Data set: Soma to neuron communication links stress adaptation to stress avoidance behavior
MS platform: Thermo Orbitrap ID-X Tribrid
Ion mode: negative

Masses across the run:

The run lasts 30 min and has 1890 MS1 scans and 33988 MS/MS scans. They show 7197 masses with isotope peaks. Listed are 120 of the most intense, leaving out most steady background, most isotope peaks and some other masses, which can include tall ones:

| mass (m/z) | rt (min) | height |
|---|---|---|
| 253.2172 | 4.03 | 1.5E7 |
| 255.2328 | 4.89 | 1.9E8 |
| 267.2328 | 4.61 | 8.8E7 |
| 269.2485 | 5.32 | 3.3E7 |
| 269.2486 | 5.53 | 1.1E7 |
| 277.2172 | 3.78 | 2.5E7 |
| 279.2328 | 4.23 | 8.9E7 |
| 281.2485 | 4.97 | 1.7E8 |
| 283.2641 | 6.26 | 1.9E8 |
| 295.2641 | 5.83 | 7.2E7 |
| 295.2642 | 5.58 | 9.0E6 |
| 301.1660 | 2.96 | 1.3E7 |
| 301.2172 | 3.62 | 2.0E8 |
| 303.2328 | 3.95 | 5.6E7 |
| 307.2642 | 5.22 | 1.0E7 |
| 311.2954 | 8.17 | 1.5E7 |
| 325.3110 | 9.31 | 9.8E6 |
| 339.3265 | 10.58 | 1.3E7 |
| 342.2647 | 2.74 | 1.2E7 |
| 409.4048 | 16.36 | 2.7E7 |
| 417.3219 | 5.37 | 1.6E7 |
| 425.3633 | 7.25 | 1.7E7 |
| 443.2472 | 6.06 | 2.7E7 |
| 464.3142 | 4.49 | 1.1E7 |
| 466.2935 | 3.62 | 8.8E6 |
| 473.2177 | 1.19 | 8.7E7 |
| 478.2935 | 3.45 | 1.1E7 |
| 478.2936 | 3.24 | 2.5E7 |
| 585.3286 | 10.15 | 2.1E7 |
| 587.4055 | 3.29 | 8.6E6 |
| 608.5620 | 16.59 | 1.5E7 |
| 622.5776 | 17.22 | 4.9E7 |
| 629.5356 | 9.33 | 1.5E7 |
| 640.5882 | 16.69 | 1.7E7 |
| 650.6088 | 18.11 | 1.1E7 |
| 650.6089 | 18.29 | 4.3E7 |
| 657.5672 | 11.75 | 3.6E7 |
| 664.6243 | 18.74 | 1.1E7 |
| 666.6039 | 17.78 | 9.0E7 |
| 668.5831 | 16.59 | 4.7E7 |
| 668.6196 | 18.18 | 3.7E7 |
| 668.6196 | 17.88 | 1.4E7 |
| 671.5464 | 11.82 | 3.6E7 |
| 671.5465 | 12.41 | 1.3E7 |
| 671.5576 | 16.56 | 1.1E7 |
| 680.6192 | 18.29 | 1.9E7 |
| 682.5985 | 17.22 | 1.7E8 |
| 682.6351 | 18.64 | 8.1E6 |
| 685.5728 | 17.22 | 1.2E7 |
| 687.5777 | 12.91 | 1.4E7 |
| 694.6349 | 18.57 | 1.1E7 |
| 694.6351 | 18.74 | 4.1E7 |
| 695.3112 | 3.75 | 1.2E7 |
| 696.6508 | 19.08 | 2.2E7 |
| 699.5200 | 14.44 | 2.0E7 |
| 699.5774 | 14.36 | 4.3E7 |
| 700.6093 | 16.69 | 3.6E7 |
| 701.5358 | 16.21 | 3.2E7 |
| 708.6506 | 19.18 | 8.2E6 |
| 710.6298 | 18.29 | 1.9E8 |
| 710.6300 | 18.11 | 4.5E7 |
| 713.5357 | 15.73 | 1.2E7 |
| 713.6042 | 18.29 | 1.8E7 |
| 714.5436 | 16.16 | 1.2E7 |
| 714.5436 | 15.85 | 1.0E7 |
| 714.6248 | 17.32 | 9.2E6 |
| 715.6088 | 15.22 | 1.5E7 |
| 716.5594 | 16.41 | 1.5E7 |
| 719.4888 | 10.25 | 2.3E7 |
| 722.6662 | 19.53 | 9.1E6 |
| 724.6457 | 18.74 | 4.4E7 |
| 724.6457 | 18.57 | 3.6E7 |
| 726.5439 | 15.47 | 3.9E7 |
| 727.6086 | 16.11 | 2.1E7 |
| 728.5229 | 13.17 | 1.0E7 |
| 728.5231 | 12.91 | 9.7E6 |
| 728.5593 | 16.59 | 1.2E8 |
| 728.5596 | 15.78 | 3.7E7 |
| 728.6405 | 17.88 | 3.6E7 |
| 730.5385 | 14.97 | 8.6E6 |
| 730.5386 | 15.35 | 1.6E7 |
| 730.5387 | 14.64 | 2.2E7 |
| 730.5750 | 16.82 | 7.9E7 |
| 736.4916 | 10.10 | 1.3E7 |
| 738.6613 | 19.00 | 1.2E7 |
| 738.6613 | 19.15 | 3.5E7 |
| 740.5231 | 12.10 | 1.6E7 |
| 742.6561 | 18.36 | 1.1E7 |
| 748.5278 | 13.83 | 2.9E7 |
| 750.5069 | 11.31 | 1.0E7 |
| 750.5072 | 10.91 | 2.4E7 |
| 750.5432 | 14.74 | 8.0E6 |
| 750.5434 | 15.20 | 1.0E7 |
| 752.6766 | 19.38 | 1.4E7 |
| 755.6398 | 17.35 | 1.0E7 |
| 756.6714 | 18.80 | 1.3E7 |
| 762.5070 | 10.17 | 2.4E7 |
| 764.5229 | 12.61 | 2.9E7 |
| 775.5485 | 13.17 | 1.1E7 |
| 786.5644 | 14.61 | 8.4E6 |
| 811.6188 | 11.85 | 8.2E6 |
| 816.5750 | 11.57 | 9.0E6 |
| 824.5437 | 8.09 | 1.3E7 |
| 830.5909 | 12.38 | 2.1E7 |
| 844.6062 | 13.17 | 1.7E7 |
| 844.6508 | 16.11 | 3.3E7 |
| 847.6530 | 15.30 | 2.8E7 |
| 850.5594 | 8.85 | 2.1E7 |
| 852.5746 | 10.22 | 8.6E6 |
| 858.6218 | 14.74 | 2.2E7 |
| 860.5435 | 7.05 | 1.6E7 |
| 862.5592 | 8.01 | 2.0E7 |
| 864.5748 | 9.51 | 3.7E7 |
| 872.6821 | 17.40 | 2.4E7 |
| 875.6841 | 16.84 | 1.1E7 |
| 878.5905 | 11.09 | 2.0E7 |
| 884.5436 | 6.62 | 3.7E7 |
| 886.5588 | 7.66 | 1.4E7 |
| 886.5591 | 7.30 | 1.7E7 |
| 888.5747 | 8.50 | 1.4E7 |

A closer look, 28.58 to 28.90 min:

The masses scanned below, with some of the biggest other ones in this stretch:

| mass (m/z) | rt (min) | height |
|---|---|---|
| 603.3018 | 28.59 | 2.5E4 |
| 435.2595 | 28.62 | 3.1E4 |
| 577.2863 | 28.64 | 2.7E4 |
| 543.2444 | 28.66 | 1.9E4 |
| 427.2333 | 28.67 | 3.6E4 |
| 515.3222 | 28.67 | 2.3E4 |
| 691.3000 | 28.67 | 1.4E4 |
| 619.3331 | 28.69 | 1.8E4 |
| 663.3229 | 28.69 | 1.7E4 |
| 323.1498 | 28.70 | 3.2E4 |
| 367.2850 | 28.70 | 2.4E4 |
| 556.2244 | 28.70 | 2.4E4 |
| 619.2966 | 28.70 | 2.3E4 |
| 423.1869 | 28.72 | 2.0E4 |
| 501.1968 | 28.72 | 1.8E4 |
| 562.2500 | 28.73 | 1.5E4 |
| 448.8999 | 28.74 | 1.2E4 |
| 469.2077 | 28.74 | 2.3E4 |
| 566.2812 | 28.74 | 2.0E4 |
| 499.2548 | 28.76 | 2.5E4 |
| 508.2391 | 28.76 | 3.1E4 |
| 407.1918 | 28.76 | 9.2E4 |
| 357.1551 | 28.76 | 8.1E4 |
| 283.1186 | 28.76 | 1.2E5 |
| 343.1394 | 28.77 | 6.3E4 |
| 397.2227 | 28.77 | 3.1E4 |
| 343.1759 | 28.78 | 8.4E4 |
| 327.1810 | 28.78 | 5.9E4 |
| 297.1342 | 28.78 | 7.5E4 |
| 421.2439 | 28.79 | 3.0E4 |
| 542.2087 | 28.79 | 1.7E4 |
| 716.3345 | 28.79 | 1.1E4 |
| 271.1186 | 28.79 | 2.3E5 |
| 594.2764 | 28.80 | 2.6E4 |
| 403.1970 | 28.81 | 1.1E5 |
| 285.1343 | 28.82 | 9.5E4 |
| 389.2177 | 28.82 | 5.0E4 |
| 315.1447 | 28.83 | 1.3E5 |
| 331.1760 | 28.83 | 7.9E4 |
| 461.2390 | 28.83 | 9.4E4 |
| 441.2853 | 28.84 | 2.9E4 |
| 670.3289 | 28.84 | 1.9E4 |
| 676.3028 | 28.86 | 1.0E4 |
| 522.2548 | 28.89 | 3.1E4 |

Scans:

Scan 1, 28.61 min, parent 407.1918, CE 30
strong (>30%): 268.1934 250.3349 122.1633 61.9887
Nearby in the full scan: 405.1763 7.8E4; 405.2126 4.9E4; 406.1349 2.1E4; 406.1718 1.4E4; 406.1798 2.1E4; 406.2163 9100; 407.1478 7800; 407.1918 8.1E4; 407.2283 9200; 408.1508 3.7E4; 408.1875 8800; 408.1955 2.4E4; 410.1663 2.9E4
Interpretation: Ion formula probably C18H31O10-. A better scan would help confirm this. Much of the strong signal is not assigned to this ion.

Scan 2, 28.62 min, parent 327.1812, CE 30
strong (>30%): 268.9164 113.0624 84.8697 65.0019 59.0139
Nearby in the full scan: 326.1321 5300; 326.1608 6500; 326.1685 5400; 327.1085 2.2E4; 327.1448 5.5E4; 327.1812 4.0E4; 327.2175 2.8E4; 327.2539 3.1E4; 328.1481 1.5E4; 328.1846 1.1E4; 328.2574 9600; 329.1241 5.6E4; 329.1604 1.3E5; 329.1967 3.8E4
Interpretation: Ion formula probably C17H27O6-. A better scan would help confirm this. The spectrum may be mixed.

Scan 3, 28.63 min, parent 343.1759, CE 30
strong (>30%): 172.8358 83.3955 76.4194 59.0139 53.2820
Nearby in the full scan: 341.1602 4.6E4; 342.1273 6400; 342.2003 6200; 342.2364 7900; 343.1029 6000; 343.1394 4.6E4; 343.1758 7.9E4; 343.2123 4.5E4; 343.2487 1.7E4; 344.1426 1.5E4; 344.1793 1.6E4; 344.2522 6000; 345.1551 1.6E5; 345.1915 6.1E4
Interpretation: Ion formula C17H27O7-; adduct and structure open. A better scan would help confirm this. Much of the strong signal is not assigned to this ion. The spectrum may be mixed.

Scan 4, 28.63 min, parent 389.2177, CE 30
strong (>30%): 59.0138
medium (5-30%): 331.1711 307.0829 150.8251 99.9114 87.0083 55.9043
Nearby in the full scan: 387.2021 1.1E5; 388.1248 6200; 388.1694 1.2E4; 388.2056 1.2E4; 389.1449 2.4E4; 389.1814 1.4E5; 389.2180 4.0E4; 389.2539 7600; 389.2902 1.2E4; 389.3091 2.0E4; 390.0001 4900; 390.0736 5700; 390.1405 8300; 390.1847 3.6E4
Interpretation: Ion formula probably C19H33O8-. (p = 0.65) The spectrum may be mixed.
Peaks: 59.0138 C2H3O2-; 87.0083 C3H3O3-

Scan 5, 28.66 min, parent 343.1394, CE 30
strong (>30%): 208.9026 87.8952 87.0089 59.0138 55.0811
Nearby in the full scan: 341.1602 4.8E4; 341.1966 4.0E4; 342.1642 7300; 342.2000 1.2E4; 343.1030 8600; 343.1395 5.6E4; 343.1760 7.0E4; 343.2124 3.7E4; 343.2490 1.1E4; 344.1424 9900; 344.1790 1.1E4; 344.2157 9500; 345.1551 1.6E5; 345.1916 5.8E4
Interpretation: Ion formula C16H23O8-; adduct and structure open. (p = 0.93).
Peaks: 59.0138 C2H3O2-; 87.0089 C3H3O3-

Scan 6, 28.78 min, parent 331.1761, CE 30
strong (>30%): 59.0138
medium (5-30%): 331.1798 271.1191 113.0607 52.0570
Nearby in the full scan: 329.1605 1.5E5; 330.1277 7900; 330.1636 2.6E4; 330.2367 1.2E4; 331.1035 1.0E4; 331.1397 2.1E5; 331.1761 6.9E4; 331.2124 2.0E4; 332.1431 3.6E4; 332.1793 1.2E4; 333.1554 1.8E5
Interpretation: Ion formula C16H27O7-; adduct and structure open. (p = 0.98).
Peaks: 59.0138 C2H3O2-; 113.0607 C6H9O2-; 271.1191 C13H19O6- (C3H8O lost); 331.1798 C16H27O7- precursor

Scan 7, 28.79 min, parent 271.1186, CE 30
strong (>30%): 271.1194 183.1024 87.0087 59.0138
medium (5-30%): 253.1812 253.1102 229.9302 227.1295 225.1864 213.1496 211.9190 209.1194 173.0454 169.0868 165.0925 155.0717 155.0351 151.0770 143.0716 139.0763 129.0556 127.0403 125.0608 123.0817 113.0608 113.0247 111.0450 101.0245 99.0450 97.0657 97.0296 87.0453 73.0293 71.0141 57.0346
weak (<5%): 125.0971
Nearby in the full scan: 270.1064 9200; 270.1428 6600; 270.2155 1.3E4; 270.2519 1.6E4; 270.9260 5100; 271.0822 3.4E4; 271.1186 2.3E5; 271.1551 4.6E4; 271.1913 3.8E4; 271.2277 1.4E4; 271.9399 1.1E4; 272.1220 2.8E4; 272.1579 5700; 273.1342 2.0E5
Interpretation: Ion formula C13H19O6-; adduct and structure open. (p = 0.98).
Peaks: 57.0346 C3H5O-; 59.0138 C2H3O2-; 71.0141 C3H3O2-; 73.0293 C3H5O2-; 87.0087 C3H3O3-; 87.0453 C4H7O2-; 97.0296 C5H5O2-; 97.0657 C6H9O-; 99.0450 C5H7O2-; 101.0245 C4H5O3-; 111.0450 C6H7O2-; 113.0247 C5H5O3-; 113.0608 C6H9O2-; 123.0817 C8H11O-; 125.0608 C7H9O2-; 125.0971 C8H13O-; 127.0403 C6H7O3-; 129.0556 C6H9O3-; 139.0763 C8H11O2-; 143.0716 C7H11O3-; 151.0770 C9H11O2-; 155.0351 C7H7O4-; 155.0717 C8H11O3-; 165.0925 C10H13O2-; 169.0868 C9H13O3-; 173.0454 C7H9O5- (C6H10O lost); 183.1024 C10H15O3- (C3H4O3 lost); 227.1295 C12H19O4- (CO2 lost); 271.1194 C13H19O6- precursor

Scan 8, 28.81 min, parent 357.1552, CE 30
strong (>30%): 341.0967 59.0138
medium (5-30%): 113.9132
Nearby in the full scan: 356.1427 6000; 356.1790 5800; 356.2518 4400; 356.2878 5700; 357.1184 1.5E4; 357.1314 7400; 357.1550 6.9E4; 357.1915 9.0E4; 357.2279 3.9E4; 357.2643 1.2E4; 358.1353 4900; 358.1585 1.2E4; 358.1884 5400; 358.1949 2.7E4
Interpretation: Ion formula probably C17H25O8-. (p = 0.85) The spectrum may be mixed.
Peaks: 59.0138 C2H3O2-

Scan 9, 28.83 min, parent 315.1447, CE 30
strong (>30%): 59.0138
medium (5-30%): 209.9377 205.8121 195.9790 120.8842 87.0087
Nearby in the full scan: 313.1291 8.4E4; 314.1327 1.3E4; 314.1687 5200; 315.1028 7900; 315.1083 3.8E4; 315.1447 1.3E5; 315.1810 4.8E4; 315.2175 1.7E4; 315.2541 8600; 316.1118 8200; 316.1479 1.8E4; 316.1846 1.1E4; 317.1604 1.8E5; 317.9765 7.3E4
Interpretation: Ion formula C15H23O7-; adduct and structure open. A better scan would help confirm this. (p = 0.93).
Peaks: 59.0138 C2H3O2-; 87.0087 C3H3O3-

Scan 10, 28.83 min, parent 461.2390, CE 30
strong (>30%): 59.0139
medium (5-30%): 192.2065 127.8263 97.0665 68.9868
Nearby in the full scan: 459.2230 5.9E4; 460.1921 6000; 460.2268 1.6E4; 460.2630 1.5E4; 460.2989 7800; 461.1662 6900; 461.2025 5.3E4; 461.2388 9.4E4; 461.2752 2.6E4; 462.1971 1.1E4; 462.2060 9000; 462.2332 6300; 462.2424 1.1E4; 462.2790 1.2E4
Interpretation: Ion formula probably C22H37O10-. (p = 0.68).
Peaks: 59.0139 C2H3O2-; 97.0665 C6H9O-

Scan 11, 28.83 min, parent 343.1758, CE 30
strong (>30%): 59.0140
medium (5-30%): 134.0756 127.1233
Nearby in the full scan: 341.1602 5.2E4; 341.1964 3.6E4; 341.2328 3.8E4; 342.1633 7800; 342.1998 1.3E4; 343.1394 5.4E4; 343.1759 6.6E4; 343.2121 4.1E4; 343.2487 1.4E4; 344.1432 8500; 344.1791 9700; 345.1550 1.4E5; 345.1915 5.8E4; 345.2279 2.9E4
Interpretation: Ion formula C17H27O7-; adduct and structure open. (p = 0.92).
Peaks: 59.0140 C2H3O2-

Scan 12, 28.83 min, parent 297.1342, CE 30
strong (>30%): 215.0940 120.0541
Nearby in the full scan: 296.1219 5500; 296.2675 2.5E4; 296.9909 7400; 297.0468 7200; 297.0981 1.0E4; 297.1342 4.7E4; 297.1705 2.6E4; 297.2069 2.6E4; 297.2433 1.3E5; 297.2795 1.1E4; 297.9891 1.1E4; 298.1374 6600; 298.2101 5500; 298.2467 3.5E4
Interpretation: Ion formula probably C15H21O6-. A better scan would help confirm this. The spectrum may be mixed.

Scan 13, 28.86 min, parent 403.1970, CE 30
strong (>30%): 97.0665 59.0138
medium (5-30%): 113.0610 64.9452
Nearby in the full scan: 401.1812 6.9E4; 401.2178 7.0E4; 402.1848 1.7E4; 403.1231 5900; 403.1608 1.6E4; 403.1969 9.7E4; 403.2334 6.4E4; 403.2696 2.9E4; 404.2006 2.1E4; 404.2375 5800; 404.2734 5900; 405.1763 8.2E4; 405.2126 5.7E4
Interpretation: Ion formula C19H31O9-; adduct and structure open. (p = 0.99).
Peaks: 59.0138 C2H3O2-; 97.0665 C6H9O-; 113.0610 C6H9O2-

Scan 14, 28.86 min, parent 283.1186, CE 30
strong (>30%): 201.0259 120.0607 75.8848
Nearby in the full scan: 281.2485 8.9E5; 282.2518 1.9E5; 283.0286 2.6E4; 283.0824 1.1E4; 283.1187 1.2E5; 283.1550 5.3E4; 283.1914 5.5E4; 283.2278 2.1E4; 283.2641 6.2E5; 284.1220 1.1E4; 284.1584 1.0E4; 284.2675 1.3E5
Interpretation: Ion formula C14H19O6-; adduct and structure open. A better scan would help confirm this. The spectrum may be mixed.

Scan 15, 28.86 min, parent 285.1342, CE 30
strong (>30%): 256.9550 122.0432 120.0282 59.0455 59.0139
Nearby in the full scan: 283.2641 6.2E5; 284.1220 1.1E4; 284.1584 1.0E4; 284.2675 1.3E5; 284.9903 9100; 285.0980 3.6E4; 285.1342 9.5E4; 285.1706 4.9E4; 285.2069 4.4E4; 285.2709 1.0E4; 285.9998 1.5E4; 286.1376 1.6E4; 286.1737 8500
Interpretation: Ion formula C14H21O6-; adduct and structure open. A better scan would help confirm this. The spectrum may be mixed.

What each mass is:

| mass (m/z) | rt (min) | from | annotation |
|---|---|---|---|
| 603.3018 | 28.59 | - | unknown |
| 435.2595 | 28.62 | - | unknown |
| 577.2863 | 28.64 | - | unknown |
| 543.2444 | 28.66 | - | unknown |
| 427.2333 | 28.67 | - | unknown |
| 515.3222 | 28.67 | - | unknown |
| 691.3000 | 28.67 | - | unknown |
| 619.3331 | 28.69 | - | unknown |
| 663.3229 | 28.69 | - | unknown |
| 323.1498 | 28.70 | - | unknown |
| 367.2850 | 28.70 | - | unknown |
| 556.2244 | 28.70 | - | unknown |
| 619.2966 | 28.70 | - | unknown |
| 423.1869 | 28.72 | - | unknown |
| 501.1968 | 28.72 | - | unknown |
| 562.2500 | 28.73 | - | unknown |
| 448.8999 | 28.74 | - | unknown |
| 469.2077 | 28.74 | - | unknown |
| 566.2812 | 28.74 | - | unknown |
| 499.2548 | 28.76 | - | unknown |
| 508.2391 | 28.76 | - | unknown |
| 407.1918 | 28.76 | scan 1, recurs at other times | tentatively C18H31O10- (the spectrum may be mixed) (perhaps background, or a peak's tail) |
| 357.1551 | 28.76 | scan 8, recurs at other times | tentatively C17H25O8- (the spectrum may be mixed) (perhaps background, or a peak's tail) |
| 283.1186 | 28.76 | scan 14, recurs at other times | probably C14H19O6- (the spectrum may be mixed) (perhaps background, or a peak's tail) |
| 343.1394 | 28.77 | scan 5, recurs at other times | C16H23O8- (perhaps background, or a peak's tail) |
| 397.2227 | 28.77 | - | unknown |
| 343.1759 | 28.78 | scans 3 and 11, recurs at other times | probably C17H27O7- (the spectrum may be mixed) (perhaps background, or a peak's tail) |
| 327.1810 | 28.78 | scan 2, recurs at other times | tentatively C17H27O6- (the spectrum may be mixed) (perhaps background, or a peak's tail) |
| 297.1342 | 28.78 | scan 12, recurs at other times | tentatively C15H21O6- (the spectrum may be mixed) (perhaps background, or a peak's tail) |
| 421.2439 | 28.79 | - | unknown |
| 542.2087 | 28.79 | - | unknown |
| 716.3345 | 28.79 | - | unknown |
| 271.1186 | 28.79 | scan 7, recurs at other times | C13H19O6- (perhaps background, or a peak's tail) |
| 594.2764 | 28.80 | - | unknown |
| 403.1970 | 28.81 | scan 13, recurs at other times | C19H31O9- (perhaps background, or a peak's tail) |
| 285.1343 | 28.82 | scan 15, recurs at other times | probably C14H21O6- (the spectrum may be mixed) (perhaps background, or a peak's tail) |
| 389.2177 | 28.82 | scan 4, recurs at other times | tentatively C19H33O8- (the spectrum may be mixed) (perhaps background, or a peak's tail) |
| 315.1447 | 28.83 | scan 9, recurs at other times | probably C15H23O7- (perhaps background, or a peak's tail) |
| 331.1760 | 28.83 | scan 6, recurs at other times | C16H27O7- (perhaps background, or a peak's tail) |
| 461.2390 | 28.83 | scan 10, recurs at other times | tentatively C22H37O10- (perhaps background, or a peak's tail) |
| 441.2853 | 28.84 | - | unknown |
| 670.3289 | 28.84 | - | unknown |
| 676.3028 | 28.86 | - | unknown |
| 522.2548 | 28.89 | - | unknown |